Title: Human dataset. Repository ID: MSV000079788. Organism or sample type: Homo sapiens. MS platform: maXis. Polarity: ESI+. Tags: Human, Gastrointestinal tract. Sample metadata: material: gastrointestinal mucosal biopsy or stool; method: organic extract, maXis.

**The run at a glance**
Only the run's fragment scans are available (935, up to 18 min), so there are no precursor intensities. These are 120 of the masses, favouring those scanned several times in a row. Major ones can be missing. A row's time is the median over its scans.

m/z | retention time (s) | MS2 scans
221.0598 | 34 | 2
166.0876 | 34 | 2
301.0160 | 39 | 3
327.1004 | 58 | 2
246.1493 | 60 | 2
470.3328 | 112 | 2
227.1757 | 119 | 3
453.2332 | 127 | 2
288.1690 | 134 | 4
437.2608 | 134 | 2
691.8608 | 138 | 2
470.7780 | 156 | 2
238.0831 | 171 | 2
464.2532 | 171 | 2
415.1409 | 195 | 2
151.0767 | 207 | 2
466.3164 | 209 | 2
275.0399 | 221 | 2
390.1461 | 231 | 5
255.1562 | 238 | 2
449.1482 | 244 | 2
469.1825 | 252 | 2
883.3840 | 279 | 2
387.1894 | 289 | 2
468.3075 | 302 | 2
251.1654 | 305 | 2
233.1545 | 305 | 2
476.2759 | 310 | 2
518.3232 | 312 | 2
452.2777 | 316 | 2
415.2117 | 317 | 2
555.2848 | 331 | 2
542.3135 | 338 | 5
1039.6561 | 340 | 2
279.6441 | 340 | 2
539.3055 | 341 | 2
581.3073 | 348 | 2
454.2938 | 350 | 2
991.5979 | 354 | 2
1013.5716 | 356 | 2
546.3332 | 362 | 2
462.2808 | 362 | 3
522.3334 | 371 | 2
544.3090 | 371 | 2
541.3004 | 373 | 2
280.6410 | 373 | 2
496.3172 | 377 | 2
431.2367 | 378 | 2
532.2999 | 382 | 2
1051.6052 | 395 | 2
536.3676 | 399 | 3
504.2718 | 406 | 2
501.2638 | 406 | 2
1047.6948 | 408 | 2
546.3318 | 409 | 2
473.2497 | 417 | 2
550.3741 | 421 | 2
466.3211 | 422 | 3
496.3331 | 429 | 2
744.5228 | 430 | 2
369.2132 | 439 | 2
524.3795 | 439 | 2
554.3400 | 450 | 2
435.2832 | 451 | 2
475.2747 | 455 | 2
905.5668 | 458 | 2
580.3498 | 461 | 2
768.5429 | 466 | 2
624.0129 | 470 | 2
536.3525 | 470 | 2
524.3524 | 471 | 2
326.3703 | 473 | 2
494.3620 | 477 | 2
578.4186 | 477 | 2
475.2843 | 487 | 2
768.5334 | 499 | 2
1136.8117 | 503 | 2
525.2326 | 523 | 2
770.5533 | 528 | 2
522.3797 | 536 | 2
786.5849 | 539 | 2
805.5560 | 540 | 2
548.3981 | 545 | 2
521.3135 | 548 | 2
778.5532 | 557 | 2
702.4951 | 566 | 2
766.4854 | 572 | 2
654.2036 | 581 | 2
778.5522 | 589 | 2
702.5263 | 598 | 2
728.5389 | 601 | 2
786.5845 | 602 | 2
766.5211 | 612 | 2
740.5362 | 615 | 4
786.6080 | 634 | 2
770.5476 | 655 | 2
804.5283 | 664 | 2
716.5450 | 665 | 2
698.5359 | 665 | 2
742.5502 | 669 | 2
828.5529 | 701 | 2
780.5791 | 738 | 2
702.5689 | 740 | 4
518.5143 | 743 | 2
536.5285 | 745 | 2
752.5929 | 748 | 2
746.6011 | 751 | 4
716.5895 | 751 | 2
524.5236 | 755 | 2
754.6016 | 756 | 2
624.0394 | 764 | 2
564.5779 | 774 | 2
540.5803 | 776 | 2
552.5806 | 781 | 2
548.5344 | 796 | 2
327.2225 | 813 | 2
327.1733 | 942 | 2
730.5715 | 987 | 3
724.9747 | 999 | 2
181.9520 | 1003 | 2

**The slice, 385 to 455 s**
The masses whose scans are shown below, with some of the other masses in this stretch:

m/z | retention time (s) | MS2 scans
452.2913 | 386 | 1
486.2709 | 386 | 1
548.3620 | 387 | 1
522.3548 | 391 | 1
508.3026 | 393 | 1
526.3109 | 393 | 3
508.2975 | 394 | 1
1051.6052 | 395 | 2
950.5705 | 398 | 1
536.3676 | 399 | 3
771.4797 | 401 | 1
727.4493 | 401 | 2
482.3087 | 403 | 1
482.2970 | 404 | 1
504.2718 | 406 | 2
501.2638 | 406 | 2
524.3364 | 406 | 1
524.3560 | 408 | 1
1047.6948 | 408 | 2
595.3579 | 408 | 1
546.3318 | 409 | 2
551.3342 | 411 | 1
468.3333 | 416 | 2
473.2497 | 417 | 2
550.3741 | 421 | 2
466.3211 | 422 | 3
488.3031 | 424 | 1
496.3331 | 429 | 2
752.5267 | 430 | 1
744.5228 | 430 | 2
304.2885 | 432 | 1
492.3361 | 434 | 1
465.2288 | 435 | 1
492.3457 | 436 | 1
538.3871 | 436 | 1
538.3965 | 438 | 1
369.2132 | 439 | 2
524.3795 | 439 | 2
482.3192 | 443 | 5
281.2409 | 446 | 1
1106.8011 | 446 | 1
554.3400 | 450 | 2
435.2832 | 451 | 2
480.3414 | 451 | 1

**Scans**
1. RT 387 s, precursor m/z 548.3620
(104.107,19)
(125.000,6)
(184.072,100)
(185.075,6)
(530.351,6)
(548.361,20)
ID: Ion formula probably C26H54NNaO7P+. The selected precursor is its M+2 isotope peak. Confidence 0.52.

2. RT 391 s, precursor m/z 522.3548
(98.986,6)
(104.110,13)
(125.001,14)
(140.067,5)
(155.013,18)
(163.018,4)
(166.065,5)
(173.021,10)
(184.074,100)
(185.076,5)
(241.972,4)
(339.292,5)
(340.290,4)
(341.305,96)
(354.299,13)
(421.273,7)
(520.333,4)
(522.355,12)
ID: The ion is C26H53NO7P+. Confidence 0.99.
Fragment ions: 522.355: C26H53NO7P+ precursor; 421.273: C21H42O6P+; 354.299: C21H40NO3+; 341.305: C21H41O3+; 340.290: C20H38NO3+; 339.292: C21H39O3+; 173.021: C3H10O6P+; 125.001: C2H6O4P+; 98.986: H4O4P+

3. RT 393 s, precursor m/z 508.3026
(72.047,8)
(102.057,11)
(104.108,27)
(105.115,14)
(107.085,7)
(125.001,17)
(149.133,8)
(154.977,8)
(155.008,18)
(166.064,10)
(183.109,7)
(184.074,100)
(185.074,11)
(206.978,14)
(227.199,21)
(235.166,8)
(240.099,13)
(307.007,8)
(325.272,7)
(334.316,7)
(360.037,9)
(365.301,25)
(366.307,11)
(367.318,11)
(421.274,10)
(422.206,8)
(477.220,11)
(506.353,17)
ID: Likely the lipid PE 19:1 (C24H46NO8P, [M+H]+). A better scan would help confirm this. Confidence 0.71.
Fragment ions: 421.274: C21H42O6P+ (C3H5NO2 lost); 325.272: C20H37O3+; 240.099: C8H19NO5P+; 227.199: C14H27O2+; 184.074: C5H15NO4P+; 166.064: C5H13NO3P+; 149.133: C11H17+; 125.001: C2H6O4P+; 107.085: C8H11+; 104.108: C5H14NO+; 102.057: C4H8NO2+

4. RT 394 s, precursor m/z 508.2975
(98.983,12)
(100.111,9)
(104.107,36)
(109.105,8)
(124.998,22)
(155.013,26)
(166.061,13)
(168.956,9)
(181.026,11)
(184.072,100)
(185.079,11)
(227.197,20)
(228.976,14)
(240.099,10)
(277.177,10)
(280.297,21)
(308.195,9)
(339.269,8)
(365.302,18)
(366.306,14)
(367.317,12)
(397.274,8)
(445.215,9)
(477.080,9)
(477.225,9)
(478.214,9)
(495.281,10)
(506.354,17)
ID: A weak lead: PE 19:1, C24H46NO8P, [M+H]+. A better scan would help confirm this. Confidence 0.67.
Fragment ions: 397.274: C19H42O6P+; 339.269: C17H40O4P+; 240.099: C8H19NO5P+; 184.072: C5H15NO4P+; 181.026: C5H10O5P+; 168.956: C2H2O7P+; 104.107: C5H14NO+; 100.111: C6H14N+; 98.983: H4O4P+

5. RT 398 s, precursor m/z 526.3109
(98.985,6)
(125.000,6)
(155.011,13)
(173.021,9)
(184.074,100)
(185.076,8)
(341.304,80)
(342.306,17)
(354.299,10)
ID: A weak lead: LPS 18:0, C24H48NO9P, [M+H]+. A better scan would help confirm this. Confidence 0.52.
Fragment ions: 354.299: C21H40NO3+; 341.304: C21H41O3+; 184.074: C5H15NO4P+; 173.021: C3H10O6P+; 155.011: C3H8O5P+; 125.000: C2H6O4P+; 98.985: H4O4P+

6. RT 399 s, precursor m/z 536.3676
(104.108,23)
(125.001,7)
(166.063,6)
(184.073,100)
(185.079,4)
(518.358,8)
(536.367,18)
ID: A weak lead: LPC 19:1, C27H54NO7P, [M+H]+. Confidence 0.52.
Fragment ions: 518.358: C27H53NO6P+ (H2O lost); 184.073: C5H15NO4P+; 166.063: C5H13NO3P+; 125.001: C2H6O4P+; 104.108: C5H14NO+

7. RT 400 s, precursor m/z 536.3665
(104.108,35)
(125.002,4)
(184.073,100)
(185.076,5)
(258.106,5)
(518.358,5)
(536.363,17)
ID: A weak lead: LPC 19:1, C27H54NO7P, [M+H]+. Confidence 0.50.
Fragment ions: 518.358: C27H53NO6P+ (H2O lost); 184.073: C5H15NO4P+; 125.002: C2H6O4P+; 104.108: C5H14NO+

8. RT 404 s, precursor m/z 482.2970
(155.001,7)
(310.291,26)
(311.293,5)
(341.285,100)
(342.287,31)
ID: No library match. Candidate ion formulas, none certain: C26H44NO5S+, score 0.09.

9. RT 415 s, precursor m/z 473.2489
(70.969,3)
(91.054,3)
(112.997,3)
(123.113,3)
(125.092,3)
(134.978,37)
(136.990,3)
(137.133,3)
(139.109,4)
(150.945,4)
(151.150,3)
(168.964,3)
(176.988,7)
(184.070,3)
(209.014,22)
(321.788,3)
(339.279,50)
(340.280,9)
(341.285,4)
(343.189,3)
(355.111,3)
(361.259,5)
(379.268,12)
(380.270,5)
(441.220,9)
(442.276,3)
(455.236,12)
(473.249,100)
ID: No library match. Formula: undetermined. Low-mass fragments fit 151.150 C11H19+.

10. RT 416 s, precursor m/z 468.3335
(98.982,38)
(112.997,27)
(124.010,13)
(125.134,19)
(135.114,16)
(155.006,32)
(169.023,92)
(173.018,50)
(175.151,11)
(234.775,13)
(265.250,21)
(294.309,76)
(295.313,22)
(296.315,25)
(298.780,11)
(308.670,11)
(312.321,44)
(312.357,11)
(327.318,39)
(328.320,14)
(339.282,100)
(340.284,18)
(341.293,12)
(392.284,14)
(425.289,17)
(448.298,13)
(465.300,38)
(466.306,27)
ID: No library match. Formula: undetermined. Mass differences fit C2H8NO4P to 327.318. Low-mass fragments fit 125.134 C9H17+.

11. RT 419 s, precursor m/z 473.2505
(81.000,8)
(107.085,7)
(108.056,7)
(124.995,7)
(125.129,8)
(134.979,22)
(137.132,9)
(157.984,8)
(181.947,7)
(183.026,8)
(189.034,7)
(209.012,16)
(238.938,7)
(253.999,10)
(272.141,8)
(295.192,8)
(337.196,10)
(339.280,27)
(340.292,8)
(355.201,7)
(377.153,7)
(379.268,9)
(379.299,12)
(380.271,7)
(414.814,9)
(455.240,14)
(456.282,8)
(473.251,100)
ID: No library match. Candidate ion formulas, none certain: C23H41N2O4S2+, score 0.14. Mass differences fit H2O to 455.240.

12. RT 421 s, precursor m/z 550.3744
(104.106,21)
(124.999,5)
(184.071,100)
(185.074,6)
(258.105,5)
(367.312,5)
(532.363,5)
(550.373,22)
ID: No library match. Formula: undetermined. Low-mass fragments fit 104.106 C5H14NO+.

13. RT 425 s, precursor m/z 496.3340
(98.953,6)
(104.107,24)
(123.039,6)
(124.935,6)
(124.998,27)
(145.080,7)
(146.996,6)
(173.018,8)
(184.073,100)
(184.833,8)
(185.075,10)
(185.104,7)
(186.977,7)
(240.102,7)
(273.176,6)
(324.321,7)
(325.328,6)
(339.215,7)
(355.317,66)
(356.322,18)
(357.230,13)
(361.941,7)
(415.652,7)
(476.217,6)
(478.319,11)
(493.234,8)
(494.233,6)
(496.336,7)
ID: The ion is C24H51NO7P+. A better scan would help confirm this. Confidence 0.95.
Fragment ions: 184.073: C5H15NO4P+; 104.107: C5H14NO+

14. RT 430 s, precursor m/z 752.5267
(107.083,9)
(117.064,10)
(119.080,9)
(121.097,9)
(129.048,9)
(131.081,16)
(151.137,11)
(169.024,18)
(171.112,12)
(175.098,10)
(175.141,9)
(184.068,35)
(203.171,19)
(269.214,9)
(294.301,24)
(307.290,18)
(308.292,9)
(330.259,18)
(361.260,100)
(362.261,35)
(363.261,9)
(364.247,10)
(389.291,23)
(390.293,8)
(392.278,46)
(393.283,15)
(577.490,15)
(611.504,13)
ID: Ion formula probably C42H75NO8P+. A better scan would help confirm this.

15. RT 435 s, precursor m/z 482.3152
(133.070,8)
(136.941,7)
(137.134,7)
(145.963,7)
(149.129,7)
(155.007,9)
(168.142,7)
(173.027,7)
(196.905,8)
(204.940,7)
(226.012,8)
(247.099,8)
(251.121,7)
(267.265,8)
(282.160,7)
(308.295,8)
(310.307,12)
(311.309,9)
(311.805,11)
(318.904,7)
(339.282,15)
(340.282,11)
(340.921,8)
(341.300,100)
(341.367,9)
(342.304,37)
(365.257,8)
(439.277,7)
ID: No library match. Formula: undetermined. Mass differences fit C2H8NO4P to 341.300. Low-mass fragments fit 137.134 C10H17+.

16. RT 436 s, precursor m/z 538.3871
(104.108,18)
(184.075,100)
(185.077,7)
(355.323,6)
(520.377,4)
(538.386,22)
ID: [M+H]+ of LPC 19:0, C27H56NO7P (rule-based lipid annotation). The spectrum gives chain length, not branching or attachment site.
Fragment ions: 538.386: C27H57NO7P+ precursor; 520.377: C27H55NO6P+ (H2O lost); 355.323: C22H43O3+; 104.108: C5H14NO+

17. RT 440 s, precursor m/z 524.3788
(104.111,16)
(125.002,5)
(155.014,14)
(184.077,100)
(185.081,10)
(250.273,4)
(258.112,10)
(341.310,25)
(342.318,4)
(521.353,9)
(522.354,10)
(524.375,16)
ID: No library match. Candidate ion formulas, none certain: C30H54NO4S+, score 0.10.

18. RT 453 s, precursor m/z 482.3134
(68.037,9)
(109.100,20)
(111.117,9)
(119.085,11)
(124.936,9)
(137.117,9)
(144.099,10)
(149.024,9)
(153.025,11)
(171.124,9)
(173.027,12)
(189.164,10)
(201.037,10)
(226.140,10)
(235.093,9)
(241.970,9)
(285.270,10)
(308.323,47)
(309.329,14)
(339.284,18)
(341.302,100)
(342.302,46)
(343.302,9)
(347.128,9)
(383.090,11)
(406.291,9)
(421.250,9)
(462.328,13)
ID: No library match. Formula: undetermined. Low-mass fragments fit 111.117 C8H15+.

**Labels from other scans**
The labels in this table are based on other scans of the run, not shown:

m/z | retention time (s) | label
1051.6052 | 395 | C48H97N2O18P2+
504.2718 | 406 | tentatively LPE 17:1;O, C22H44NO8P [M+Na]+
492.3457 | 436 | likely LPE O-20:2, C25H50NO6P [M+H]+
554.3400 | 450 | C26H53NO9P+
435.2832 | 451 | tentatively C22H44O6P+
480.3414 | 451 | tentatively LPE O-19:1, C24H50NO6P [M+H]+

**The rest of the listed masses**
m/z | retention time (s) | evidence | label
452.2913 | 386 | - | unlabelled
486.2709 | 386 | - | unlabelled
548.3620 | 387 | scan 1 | perhaps an isotope peak of C26H54NNaO7P+
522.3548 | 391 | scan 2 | C26H53NO7P+
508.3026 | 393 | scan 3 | likely PE 19:1, C24H46NO8P [M+H]+
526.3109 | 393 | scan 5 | tentatively LPS 18:0, C24H48NO9P [M+H]+
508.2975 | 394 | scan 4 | tentatively PE 19:1, C24H46NO8P [M+H]+
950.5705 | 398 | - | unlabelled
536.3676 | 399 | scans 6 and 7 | tentatively LPC 19:1, C27H54NO7P [M+H]+
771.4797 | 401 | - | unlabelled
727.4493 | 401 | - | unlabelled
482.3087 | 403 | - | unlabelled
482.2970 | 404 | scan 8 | unlabelled
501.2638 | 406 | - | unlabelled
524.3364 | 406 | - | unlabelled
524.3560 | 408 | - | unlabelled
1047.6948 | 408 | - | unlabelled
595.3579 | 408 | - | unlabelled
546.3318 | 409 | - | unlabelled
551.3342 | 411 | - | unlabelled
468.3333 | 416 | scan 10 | unlabelled
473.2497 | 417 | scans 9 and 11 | unlabelled
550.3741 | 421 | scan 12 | unlabelled
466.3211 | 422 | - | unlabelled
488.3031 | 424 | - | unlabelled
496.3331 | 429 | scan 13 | probably C24H51NO7P+
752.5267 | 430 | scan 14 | tentatively C42H75NO8P+
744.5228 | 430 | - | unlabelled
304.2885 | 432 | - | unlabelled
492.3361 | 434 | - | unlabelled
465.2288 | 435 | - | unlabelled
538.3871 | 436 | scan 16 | LPC 19:0, C27H56NO7P [M+H]+
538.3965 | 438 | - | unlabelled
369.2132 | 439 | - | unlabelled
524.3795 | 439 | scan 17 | unlabelled
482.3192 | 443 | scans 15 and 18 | unlabelled
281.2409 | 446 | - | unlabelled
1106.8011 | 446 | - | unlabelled